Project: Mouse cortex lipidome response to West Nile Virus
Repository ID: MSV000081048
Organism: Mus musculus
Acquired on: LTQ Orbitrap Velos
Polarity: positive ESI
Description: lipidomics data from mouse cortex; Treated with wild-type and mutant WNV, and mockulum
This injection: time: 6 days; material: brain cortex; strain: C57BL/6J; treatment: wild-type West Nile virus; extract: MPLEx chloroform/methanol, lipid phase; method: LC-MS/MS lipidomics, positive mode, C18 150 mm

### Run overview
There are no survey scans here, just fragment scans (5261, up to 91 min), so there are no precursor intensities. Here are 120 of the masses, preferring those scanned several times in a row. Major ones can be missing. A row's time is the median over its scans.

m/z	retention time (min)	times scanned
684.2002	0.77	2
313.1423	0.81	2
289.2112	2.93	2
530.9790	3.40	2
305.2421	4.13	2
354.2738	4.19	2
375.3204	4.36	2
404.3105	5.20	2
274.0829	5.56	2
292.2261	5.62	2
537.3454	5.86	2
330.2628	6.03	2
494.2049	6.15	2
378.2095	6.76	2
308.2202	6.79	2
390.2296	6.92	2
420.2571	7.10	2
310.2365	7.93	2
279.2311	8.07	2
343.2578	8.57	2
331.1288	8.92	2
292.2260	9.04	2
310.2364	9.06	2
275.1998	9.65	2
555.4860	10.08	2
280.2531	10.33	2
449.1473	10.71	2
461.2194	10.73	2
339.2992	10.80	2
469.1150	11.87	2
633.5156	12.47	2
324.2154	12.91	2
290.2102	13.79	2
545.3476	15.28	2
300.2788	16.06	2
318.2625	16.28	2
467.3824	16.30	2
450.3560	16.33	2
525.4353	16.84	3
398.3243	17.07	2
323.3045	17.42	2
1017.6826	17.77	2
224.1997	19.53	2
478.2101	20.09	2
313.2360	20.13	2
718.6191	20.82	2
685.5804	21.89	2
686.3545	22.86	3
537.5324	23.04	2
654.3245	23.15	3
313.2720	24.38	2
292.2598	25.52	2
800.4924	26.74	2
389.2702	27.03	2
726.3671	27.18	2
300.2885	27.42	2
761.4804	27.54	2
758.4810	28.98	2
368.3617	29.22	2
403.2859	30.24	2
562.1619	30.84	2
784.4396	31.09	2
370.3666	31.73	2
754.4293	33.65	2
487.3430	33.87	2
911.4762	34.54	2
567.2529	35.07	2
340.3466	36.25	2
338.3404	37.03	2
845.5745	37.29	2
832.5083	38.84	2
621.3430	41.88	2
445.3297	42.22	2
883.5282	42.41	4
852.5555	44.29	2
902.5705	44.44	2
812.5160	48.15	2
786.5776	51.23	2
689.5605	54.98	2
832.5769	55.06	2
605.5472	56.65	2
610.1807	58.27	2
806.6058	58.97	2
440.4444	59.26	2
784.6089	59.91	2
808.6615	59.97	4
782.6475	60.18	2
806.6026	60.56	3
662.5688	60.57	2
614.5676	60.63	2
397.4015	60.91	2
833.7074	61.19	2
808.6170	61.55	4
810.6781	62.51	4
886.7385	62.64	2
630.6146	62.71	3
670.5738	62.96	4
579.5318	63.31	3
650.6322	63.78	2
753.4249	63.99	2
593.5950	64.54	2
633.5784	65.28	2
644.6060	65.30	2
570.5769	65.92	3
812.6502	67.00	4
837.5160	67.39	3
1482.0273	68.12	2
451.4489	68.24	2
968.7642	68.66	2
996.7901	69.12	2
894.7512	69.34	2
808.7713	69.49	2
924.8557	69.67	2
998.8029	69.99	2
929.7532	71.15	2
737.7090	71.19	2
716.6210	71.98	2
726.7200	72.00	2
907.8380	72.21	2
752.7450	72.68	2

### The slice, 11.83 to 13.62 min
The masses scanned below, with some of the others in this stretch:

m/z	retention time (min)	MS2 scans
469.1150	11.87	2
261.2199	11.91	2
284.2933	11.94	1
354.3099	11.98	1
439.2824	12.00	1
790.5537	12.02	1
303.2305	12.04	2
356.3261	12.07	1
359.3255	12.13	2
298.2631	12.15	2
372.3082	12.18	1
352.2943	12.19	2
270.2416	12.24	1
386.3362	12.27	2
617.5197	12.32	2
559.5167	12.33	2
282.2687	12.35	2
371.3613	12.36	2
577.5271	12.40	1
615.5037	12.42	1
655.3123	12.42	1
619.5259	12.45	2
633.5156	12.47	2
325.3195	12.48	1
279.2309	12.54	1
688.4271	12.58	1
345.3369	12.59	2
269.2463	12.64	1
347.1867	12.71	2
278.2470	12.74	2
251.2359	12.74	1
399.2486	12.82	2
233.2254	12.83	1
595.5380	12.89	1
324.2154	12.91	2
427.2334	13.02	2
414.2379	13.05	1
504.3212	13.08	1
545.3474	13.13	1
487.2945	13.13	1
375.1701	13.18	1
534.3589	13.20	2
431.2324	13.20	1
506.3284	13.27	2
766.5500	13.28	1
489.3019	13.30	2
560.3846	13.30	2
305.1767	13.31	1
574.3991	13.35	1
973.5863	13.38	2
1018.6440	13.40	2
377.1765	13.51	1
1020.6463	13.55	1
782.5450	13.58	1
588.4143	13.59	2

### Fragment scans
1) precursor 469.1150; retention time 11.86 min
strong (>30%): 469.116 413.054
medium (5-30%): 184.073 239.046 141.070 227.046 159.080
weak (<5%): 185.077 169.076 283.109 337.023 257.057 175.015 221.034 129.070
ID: Mass differences fit C4H8 to 413.054. Small ions: 141.070 C11H9+. No confident formula. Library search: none.

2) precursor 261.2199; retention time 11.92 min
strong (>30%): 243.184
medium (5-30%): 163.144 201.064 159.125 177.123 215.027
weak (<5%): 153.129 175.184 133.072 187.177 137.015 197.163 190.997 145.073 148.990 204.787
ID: The ion is C18H29O+. A better scan would help confirm this. Some main peaks are unassigned, so the spectrum may be mixed.

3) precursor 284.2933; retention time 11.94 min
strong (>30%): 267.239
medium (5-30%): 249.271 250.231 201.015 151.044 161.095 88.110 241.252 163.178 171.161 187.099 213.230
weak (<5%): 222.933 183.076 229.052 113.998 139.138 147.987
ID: Tentative composition C18H38NO+. Some main peaks are unassigned, so the spectrum may be mixed.

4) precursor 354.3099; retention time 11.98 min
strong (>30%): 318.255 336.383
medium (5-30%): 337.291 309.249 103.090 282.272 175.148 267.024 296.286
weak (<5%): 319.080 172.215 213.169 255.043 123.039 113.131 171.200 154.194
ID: Likely siloxane background ion. A better scan would help confirm this. Confidence 0.93.

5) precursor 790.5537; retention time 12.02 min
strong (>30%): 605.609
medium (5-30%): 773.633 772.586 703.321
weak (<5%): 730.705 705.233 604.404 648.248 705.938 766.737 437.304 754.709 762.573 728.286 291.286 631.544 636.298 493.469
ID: Tentative composition C42H81NO10P+. Confidence 0.53.

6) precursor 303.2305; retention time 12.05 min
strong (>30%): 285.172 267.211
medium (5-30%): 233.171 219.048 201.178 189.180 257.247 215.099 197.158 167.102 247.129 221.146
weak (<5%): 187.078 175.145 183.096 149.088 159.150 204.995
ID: Mass differences fit 2 H2O to 267.211. Tentative composition C20H31O2+. Some main peaks are unassigned, so the spectrum may be mixed.

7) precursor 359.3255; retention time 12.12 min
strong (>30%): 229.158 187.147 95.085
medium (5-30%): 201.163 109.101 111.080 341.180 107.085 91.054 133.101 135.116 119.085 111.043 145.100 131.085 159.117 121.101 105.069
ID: Small ions: 111.080 C7H11O+, 109.101 C8H13+, 107.085 C8H11+, 95.085 C7H11+, 91.054 C7H7+. No confident formula. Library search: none.

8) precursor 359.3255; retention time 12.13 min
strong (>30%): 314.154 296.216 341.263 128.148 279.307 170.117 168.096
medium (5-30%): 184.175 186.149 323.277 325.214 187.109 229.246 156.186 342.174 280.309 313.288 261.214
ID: No confident formula. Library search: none.

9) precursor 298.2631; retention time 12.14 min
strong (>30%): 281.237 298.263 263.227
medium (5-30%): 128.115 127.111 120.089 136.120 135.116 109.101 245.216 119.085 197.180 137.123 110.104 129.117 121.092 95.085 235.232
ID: Mass differences fit NH3 to 281.237, H2O + NH3 to 263.227. Small ions: 95.085 C7H11+. No confident formula. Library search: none.

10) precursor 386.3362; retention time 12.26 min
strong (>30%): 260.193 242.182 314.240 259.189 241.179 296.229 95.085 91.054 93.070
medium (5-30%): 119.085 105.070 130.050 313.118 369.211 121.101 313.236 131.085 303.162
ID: Small ions: 119.085 C9H11+, 105.070 C8H9+, 95.085 C7H11+, 93.070 C7H9+, 91.054 C7H7+. No confident formula. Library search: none.

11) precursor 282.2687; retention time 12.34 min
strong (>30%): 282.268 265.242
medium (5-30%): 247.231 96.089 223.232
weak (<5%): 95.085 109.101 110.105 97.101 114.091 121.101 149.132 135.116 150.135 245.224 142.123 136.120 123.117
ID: Mass differences fit NH3 to 265.242, H2O + NH3 to 247.231. Tentative composition C18H34NO+. What was isolated is the M+2 isotope of that ion.

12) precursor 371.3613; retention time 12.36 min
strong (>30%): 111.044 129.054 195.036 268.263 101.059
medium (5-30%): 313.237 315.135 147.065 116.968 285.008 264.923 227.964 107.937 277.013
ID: Peaks explained: 268.263 C17H34NO+, 111.044 C6H7O2+. Tentative composition C22H47N2O2+.

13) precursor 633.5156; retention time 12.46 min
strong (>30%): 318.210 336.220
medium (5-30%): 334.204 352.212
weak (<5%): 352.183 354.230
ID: Candidate ion formulas, none certain: C38H69N2O5+, score 0.10. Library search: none.

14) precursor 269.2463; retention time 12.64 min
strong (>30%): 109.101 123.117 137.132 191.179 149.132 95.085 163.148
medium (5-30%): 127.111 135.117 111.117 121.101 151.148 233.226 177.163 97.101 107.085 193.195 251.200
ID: Mass differences fit 2 H2O to 233.226. Peaks explained: 123.117 C9H15+, 109.101 C8H13+. Ion C17H33O2+, likely [M+H]+ of C17H32O2; structure open. Confidence 0.85.

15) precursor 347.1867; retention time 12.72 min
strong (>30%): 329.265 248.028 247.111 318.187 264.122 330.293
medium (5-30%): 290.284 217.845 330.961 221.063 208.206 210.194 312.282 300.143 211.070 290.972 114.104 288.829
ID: The ion is C20H28ClN2O+. A better scan would help confirm this. Some main peaks are unassigned, so the spectrum may be mixed.

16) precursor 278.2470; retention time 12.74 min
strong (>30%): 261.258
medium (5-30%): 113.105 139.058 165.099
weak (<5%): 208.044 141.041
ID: The ion is C18H32NO+. A better scan would help confirm this. Some main peaks are unassigned, so the spectrum may be mixed.

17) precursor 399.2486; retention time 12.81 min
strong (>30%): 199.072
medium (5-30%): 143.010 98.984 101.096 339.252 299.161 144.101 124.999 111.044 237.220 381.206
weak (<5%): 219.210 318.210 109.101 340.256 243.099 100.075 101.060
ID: Assigned ions: 199.072 C6H16O5P+, 143.010 C2H8O5P+. Tentatively Tri(butoxyethyl)phosphate, CCCCOCCOP(=O)(OCCOCCCC)OCCOCCCC (C18H39O7P, [M+H]+). Confidence 0.53.
Structure candidates for C18H39O7P [M+H]+, most likely first: Tri(butoxyethyl)phosphate, CCCCOCCOP(=O)(OCCOCCCC)OCCOCCCC (53%); none of these (47%)

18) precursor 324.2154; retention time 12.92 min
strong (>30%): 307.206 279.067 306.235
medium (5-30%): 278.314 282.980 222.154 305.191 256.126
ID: Tentative composition C18H30NO4+. A better scan would help confirm this. Some main peaks are unassigned, so the spectrum may be mixed.

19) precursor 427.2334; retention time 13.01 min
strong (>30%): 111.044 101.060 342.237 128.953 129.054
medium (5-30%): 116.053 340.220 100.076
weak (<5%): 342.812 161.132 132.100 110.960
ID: Small ions: 111.044 C6H7O2+, 101.060 C5H9O2+, 100.076 C5H10NO+. No confident formula. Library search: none.

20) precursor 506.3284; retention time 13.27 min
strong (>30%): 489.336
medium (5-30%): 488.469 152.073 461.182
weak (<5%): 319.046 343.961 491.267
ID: Tentative composition C29H47NO4P+. What was isolated is the M+2 isotope of that ion.

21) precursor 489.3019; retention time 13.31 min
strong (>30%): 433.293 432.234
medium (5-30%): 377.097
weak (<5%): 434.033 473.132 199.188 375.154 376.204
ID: Tentative composition C29H44O4P+. What was isolated is the M+2 isotope of that ion.

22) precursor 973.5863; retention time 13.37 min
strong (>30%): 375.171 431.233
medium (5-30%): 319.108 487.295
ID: Fragment formulas: 375.171 C21H28O4P+, 319.108 C17H20O4P+. Tentative composition C58H87O8P2+. Confidence 0.83.

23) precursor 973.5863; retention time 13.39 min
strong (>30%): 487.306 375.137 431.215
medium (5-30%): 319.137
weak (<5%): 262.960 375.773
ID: Tentative composition C58H87O8P2+. A better scan would help confirm this.

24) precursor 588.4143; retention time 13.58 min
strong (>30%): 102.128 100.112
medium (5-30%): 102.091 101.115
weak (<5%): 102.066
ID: Small ions: 102.128 C6H16N+, 102.091 C5H12NO+, 100.112 C6H14N+. No confident formula. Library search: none.

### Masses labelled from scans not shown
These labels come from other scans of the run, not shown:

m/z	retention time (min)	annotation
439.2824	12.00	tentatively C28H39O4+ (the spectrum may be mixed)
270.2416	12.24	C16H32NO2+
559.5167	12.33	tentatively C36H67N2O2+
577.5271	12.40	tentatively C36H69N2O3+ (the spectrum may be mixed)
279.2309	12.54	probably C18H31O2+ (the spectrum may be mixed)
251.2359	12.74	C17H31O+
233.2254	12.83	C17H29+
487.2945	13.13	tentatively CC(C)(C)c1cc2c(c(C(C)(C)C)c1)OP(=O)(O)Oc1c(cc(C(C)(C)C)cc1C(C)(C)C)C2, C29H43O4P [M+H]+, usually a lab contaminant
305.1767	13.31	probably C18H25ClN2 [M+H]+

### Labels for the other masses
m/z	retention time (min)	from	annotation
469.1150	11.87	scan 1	unknown
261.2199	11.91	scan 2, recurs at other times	probably C18H29O+ (the spectrum may be mixed) (perhaps background, or a peak's tail)
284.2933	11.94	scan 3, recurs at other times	tentatively C18H38NO+ (the spectrum may be mixed) (perhaps background, or a peak's tail)
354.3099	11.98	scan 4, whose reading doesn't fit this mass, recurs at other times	unknown (perhaps background, or a peak's tail)
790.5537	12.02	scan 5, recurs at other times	tentatively C42H81NO10P+ (perhaps background, or a peak's tail)
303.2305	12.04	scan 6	tentatively C20H31O2+ (the spectrum may be mixed)
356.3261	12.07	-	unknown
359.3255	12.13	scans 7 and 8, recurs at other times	unknown (perhaps background, or a peak's tail)
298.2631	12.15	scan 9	unknown
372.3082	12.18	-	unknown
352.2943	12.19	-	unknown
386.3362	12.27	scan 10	unknown
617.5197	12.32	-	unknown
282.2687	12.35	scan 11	perhaps an isotope peak of C18H34NO+
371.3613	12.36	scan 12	tentatively C22H47N2O2+
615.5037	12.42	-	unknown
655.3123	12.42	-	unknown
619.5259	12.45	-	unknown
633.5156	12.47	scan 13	unknown
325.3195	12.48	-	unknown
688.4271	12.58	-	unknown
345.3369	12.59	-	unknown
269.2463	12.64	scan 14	probably C17H32O2 [M+H]+
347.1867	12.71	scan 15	probably C20H28ClN2O+ (the spectrum may be mixed)
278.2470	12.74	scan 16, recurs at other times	probably C18H32NO+ (the spectrum may be mixed) (perhaps background, or a peak's tail)
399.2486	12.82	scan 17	tentatively Tri(butoxyethyl)phosphate, C18H39O7P [M+H]+, usually a lab contaminant
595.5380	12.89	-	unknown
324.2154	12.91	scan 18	tentatively C18H30NO4+ (the spectrum may be mixed)
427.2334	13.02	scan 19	unknown
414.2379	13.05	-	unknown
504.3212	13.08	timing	probably [M+NH4]+ of the molecule that gives 487.2945 (C29H43O4P), usually a lab contaminant
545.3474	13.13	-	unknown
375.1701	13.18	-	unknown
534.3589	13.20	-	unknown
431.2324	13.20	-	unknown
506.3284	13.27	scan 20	perhaps an isotope peak of C29H47NO4P+
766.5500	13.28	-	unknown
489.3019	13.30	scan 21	perhaps an isotope peak of C29H44O4P+
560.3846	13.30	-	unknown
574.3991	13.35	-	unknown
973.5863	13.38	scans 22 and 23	tentatively C58H87O8P2+
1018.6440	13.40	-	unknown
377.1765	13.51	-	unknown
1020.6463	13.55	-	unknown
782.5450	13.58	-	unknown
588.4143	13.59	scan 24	unknown

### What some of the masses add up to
- At 13.13 min, 2 masses probably come from one molecule, tentatively CC(C)(C)c1cc2c(c(C(C)(C)C)c1)OP(=O)(O)Oc1c(cc(C(C)(C)C)cc1C(C)(C)C)C2 (C29H43O4P), usually a lab contaminant: 487.2945 [M+H]+ and 504.3212 [M+NH4]+.